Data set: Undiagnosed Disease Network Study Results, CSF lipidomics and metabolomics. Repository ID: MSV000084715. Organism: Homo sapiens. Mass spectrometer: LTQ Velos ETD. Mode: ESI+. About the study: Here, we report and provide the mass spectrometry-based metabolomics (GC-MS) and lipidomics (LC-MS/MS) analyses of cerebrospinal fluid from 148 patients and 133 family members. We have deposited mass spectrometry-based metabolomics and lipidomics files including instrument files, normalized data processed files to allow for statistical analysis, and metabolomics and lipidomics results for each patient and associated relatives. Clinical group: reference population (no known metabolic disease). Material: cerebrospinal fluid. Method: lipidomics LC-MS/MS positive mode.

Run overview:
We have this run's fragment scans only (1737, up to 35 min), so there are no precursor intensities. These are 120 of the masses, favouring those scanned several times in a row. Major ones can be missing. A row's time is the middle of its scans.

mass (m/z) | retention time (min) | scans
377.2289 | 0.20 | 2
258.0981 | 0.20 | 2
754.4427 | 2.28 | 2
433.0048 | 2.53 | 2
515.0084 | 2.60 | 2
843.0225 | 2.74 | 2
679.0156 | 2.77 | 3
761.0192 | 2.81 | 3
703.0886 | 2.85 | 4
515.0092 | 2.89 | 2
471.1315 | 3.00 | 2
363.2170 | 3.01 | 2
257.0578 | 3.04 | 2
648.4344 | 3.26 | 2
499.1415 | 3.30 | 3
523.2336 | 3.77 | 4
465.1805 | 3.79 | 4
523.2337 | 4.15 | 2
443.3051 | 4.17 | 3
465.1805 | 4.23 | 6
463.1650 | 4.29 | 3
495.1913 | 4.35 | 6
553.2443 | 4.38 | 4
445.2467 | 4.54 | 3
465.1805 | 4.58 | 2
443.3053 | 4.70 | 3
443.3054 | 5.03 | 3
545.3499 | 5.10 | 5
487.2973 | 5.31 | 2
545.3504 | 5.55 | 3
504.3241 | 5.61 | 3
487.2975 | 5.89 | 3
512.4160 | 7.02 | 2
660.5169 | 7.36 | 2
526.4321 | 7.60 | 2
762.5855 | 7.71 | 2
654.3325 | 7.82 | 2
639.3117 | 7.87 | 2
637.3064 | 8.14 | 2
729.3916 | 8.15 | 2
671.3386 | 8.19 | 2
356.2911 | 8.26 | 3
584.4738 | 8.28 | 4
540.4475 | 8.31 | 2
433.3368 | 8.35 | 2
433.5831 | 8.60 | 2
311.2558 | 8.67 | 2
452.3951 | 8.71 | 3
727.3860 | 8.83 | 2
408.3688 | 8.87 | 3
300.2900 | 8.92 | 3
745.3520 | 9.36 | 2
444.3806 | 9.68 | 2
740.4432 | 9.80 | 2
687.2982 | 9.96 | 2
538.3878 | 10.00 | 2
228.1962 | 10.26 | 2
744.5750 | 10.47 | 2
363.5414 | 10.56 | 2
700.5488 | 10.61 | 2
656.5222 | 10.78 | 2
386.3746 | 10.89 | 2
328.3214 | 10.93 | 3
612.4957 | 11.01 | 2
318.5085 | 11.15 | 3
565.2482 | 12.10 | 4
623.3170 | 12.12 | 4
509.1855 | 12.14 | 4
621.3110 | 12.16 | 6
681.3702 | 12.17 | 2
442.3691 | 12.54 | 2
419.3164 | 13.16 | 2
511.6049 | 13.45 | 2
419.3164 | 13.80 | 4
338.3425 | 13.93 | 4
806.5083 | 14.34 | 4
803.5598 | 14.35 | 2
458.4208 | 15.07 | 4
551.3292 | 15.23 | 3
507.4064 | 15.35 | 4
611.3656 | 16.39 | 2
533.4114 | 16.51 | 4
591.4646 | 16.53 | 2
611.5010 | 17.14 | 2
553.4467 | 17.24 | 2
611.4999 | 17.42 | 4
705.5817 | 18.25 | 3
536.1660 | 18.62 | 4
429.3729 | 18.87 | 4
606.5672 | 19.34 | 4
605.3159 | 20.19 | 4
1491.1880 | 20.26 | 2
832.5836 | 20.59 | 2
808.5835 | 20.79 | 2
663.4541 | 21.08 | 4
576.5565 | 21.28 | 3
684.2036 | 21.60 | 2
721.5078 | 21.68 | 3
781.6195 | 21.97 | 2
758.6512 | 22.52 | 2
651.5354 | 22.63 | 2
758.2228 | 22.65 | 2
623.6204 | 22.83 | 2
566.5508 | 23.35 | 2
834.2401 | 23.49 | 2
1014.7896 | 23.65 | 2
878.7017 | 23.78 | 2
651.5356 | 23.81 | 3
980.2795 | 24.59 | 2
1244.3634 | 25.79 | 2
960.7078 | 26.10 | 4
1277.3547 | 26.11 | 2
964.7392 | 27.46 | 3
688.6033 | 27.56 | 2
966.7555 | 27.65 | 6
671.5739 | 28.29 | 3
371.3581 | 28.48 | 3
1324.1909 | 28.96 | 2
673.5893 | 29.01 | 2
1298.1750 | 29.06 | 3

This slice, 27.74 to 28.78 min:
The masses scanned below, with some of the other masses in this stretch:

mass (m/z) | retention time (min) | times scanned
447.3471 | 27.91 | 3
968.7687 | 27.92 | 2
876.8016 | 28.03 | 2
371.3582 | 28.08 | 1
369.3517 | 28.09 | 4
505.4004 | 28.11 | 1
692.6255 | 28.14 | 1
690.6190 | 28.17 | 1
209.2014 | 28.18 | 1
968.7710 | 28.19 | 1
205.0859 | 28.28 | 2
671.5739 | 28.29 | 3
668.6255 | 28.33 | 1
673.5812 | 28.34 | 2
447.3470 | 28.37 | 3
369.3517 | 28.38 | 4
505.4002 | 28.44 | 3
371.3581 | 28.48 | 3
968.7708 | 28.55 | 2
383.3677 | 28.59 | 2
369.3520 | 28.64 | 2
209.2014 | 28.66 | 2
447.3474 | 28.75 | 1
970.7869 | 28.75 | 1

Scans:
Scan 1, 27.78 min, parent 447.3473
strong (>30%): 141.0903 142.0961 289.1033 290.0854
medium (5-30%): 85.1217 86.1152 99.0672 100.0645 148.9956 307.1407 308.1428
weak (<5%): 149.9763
Tentative composition C28H47O4+. Much of the strong signal is not assigned to this ion.

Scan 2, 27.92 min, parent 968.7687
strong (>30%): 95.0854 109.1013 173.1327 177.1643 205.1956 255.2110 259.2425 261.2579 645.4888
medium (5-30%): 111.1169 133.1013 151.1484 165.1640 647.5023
triacylglycerol; TG 60:12; C63H98O6; [M+NH4]+.
Assigned peaks:
m/z 95.0854 C7H11+
m/z 109.1013 C8H13+
m/z 111.1169 C8H15+
m/z 133.1013 C10H13+
m/z 151.1484 C11H19+
m/z 165.1640 C12H21+
m/z 173.1327 C13H17+
m/z 177.1643 C13H21+
m/z 205.1956 C15H25+
m/z 255.2110 C19H27+
m/z 259.2425 C19H31+
m/z 261.2579 C19H33+
m/z 645.4888 C43H65O4+
m/z 647.5023 C43H67O4+

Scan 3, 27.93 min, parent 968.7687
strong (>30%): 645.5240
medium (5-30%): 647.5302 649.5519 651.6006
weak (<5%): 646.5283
Tentative composition C63H102NO6+.
Assigned peaks:
m/z 645.5240 C44H69O3+

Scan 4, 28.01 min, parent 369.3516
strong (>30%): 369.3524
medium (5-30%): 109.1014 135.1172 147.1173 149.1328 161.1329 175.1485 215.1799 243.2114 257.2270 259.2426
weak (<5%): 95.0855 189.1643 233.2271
Ion formula C27H45+; adduct and structure open.
Assigned peaks:
m/z 95.0855 C7H11+
m/z 109.1014 C8H13+
m/z 135.1172 C10H15+
m/z 147.1173 C11H15+
m/z 149.1328 C11H17+
m/z 161.1329 C12H17+
m/z 175.1485 C13H19+ loss of C14H26
m/z 189.1643 C14H21+ loss of C13H24
m/z 215.1799 C16H23+ loss of C11H22
m/z 233.2271 C17H29+ loss of C10H16
m/z 243.2114 C18H27+ loss of C9H18
m/z 257.2270 C19H29+ loss of C8H16
m/z 259.2426 C19H31+ loss of C8H14
m/z 369.3524 C27H45+ (precursor)

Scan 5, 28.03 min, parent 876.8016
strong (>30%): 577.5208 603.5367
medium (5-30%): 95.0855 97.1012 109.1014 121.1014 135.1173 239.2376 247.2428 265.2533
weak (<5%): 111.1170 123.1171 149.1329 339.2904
triacylglycerol; TG 52:2; C55H102O6; [M+NH4]+. Sum composition; the individual chains are not resolved.
Assigned peaks:
m/z 95.0855 C7H11+
m/z 97.1012 C7H13+
m/z 109.1014 C8H13+
m/z 121.1014 C9H13+
m/z 123.1171 C9H15+
m/z 135.1173 C10H15+
m/z 239.2376 C16H31O+
m/z 247.2428 C18H31+
m/z 265.2533 C18H33O+
m/z 577.5208 C37H69O4+
m/z 603.5367 C39H71O4+

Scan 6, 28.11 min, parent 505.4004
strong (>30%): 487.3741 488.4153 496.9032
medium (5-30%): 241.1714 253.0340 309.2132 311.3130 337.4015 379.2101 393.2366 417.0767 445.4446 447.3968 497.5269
Tentative composition C30H53N2O4+. A better scan would help confirm this.

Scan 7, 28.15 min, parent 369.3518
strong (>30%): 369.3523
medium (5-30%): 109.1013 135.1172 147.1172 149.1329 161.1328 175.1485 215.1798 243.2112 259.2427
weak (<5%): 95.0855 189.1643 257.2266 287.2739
Ion formula C27H45+; adduct and structure open. Likely class: Steroids and steroid derivatives.
Assigned peaks:
m/z 95.0855 C7H11+
m/z 109.1013 C8H13+
m/z 135.1172 C10H15+
m/z 147.1172 C11H15+
m/z 149.1329 C11H17+
m/z 161.1328 C12H17+
m/z 175.1485 C13H19+ loss of C14H26
m/z 189.1643 C14H21+ loss of C13H24
m/z 215.1798 C16H23+ loss of C11H22
m/z 243.2112 C18H27+ loss of C9H18
m/z 257.2266 C19H29+ loss of C8H16
m/z 259.2427 C19H31+ loss of C8H14
m/z 287.2739 C21H35+ loss of C6H10
m/z 369.3523 C27H45+ (precursor)

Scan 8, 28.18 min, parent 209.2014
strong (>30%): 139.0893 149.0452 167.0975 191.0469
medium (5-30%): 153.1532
Ion formula C13H25N2+; adduct and structure open. A better scan would help confirm this. Much of the strong signal is not assigned to this ion.

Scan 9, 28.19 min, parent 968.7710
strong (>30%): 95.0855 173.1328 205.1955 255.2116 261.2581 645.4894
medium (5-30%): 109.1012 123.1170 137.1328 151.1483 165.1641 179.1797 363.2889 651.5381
Ion formula C63H102NO6+; adduct and structure open.
Assigned peaks:
m/z 95.0855 C7H11+
m/z 109.1012 C8H13+
m/z 123.1170 C9H15+
m/z 137.1328 C10H17+
m/z 151.1483 C11H19+
m/z 165.1641 C12H21+
m/z 173.1328 C13H17+
m/z 179.1797 C13H23+
m/z 205.1955 C15H25+
m/z 255.2116 C19H27+
m/z 261.2581 C19H33+
m/z 363.2889 C23H39O3+
m/z 645.4894 C43H65O4+

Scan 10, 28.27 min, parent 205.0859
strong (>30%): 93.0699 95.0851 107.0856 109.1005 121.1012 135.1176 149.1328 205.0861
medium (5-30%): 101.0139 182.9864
Ion formula C12H13O3+; adduct and structure open.

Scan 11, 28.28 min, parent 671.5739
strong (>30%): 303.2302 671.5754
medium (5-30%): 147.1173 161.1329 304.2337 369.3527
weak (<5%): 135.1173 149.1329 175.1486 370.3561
A weak lead: CE 18:2, C45H76O2, [M+Na]+.
Assigned peaks:
m/z 147.1173 C11H15+
m/z 161.1329 C12H17+
m/z 303.2302 C18H32NaO2+
m/z 369.3527 C27H45+
m/z 671.5754 C45H76NaO2+ (precursor)

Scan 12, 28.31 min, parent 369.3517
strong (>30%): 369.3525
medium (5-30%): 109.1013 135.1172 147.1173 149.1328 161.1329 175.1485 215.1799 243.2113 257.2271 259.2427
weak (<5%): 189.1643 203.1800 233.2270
Ion formula C27H45+; adduct and structure open.
Assigned peaks:
m/z 109.1013 C8H13+
m/z 135.1172 C10H15+
m/z 147.1173 C11H15+
m/z 149.1328 C11H17+
m/z 161.1329 C12H17+
m/z 175.1485 C13H19+ loss of C14H26
m/z 189.1643 C14H21+ loss of C13H24
m/z 203.1800 C15H23+ loss of C12H22
m/z 215.1799 C16H23+ loss of C11H22
m/z 233.2270 C17H29+ loss of C10H16
m/z 243.2113 C18H27+ loss of C9H18
m/z 257.2271 C19H29+ loss of C8H16
m/z 259.2427 C19H31+ loss of C8H14
m/z 369.3525 C27H45+ (precursor)

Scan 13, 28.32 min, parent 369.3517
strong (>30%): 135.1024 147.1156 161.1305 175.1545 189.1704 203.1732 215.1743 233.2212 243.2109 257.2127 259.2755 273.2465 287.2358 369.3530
Tentative composition C27H45+. Much of the strong signal is not assigned to this ion.

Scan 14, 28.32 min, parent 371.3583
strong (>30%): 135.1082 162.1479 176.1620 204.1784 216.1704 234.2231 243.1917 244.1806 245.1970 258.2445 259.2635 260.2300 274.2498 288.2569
Tentative composition C27H45+. The selected precursor is its M+2 isotope peak.

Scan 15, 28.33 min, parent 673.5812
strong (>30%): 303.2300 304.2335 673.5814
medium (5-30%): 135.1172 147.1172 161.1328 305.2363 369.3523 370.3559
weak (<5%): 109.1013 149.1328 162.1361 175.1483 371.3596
Low-mass fragments fit 161.1328 C12H17+, 147.1172 C11H15+, 135.1172 C10H15+.

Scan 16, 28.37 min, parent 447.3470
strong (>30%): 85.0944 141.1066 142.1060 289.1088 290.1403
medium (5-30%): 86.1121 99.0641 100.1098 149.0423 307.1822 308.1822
Tentative composition C28H47O4+. A better scan would help confirm this. Much of the strong signal is not assigned to this ion.

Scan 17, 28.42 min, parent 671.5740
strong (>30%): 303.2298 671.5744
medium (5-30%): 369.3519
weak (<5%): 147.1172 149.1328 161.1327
A weak lead: CE 18:2, C45H76O2, [M+Na]+.
Assigned peaks:
m/z 147.1172 C11H15+
m/z 161.1327 C12H17+
m/z 303.2298 C18H32NaO2+
m/z 369.3519 C27H45+
m/z 671.5744 C45H76NaO2+ (precursor)

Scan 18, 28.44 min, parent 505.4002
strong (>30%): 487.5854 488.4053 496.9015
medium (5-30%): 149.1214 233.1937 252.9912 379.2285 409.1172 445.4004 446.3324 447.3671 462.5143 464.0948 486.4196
Tentative composition C30H53N2O4+. A better scan would help confirm this.

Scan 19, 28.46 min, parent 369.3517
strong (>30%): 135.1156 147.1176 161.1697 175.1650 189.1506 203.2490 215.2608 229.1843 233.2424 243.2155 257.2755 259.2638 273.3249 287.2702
Low-mass fragments fit 147.1176 C11H15+.

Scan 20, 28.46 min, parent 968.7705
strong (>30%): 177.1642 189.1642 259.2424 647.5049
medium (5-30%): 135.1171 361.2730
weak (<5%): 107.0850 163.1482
Level 3: TG 60:12 | C63H98O6 | [M+NH4]+. Only the total of carbons and double bonds is known.
Assigned peaks:
m/z 135.1171 C10H15+
m/z 163.1482 C12H19+
m/z 177.1642 C13H21+
m/z 189.1642 C14H21+
m/z 259.2424 C19H31+
m/z 361.2730 C23H37O3+
m/z 647.5049 C43H67O4+

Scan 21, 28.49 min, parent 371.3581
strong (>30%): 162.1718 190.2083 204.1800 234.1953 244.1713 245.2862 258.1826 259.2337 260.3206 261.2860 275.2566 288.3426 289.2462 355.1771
Low-mass fragments fit 162.1718 C6H20N5+.

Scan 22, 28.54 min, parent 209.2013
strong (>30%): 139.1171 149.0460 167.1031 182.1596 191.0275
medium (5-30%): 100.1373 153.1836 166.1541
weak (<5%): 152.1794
Ion formula C13H25N2+; adduct and structure open. A better scan would help confirm this. Much of the strong signal is not assigned to this ion.

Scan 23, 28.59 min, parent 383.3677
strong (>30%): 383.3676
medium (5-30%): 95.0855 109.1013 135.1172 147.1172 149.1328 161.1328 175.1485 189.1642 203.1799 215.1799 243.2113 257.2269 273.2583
Ion formula C28H47+; adduct and structure open. Likely class: Steroids and steroid derivatives.
Assigned peaks:
m/z 95.0855 C7H11+
m/z 109.1013 C8H13+
m/z 135.1172 C10H15+
m/z 147.1172 C11H15+
m/z 149.1328 C11H17+
m/z 161.1328 C12H17+
m/z 175.1485 C13H19+
m/z 189.1642 C14H21+ loss of C14H26
m/z 203.1799 C15H23+ loss of C13H24
m/z 215.1799 C16H23+ loss of C12H24
m/z 243.2113 C18H27+ loss of C10H20
m/z 257.2269 C19H29+ loss of C9H18
m/z 273.2583 C20H33+ loss of C8H14
m/z 383.3676 C28H47+ (precursor)

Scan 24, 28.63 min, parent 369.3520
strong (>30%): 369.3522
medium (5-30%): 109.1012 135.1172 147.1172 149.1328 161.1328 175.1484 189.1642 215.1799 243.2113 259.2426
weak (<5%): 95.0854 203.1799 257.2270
Ion formula C27H45+; adduct and structure open.
Assigned peaks:
m/z 95.0854 C7H11+
m/z 109.1012 C8H13+
m/z 135.1172 C10H15+
m/z 147.1172 C11H15+
m/z 149.1328 C11H17+
m/z 161.1328 C12H17+
m/z 175.1484 C13H19+ loss of C14H26
m/z 189.1642 C14H21+ loss of C13H24
m/z 203.1799 C15H23+ loss of C12H22
m/z 215.1799 C16H23+ loss of C11H22
m/z 243.2113 C18H27+ loss of C9H18
m/z 257.2270 C19H29+ loss of C8H16
m/z 259.2426 C19H31+ loss of C8H14
m/z 369.3522 C27H45+ (precursor)

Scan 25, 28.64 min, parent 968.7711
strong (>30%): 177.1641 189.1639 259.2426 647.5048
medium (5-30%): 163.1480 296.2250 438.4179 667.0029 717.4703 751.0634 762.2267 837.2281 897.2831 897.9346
triacylglycerol; TG 60:12; C63H98O6; [M+NH4]+. Only the total of carbons and double bonds is known.
Assigned peaks:
m/z 163.1480 C12H19+
m/z 177.1641 C13H21+
m/z 189.1639 C14H21+
m/z 259.2426 C19H31+
m/z 647.5048 C43H67O4+

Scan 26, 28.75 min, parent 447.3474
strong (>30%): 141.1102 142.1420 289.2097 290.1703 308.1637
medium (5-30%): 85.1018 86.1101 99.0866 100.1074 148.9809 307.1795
Tentative composition C28H47O4+. Much of the strong signal is not assigned to this ion.

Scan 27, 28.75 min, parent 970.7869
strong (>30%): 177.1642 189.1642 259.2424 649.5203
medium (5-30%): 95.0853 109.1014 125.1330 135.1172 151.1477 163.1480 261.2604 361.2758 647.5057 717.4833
Level 3: TG 60:11 | C63H100O6 | [M+NH4]+.
Assigned peaks:
m/z 95.0853 C7H11+
m/z 109.1014 C8H13+
m/z 125.1330 C9H17+
m/z 135.1172 C10H15+
m/z 151.1477 C11H19+
m/z 163.1480 C12H19+
m/z 177.1642 C13H21+
m/z 189.1642 C14H21+
m/z 259.2424 C19H31+
m/z 361.2758 C23H37O3+
m/z 647.5057 C43H67O4+
m/z 649.5203 C43H69O4+

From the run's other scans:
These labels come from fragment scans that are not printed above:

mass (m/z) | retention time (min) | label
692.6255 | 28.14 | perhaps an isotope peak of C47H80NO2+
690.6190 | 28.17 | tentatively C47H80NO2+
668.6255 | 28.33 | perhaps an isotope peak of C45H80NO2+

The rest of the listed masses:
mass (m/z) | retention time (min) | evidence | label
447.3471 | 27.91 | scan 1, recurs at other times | tentatively C28H47O4+ (the spectrum may be mixed) (perhaps background, or a peak's tail)
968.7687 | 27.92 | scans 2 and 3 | TG 60:12, C63H98O6 [M+NH4]+
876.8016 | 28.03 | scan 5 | TG 52:2, C55H102O6 [M+NH4]+
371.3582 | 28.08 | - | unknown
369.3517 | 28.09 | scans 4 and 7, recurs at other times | C27H45+ (perhaps background, or a peak's tail)
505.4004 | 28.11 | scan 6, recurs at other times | tentatively C30H53N2O4+ (perhaps background, or a peak's tail)
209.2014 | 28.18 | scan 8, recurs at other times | probably C13H25N2+ (the spectrum may be mixed) (perhaps background, or a peak's tail)
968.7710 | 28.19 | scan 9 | C63H102NO6+
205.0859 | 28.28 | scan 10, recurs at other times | probably C12H13O3+ (perhaps background, or a peak's tail)
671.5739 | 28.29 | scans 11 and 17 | tentatively CE 18:2, C45H76O2 [M+Na]+
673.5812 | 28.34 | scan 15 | unknown
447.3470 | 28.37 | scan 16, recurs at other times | tentatively C28H47O4+ (the spectrum may be mixed) (perhaps background, or a peak's tail)
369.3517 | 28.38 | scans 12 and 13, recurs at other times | C27H45+ (perhaps background, or a peak's tail)
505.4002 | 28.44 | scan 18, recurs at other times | tentatively C30H53N2O4+ (perhaps background, or a peak's tail)
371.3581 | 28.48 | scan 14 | perhaps an isotope peak of C27H45+
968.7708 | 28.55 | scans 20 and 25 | TG 60:12, C63H98O6 [M+NH4]+
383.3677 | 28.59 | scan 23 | C28H47+
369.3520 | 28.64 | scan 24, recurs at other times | C27H45+ (perhaps background, or a peak's tail)
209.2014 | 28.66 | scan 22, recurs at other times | probably C13H25N2+ (the spectrum may be mixed) (perhaps background, or a peak's tail)
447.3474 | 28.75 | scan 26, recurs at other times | tentatively C28H47O4+ (the spectrum may be mixed) (perhaps background, or a peak's tail)
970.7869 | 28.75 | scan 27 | TG 60:11, C63H100O6 [M+NH4]+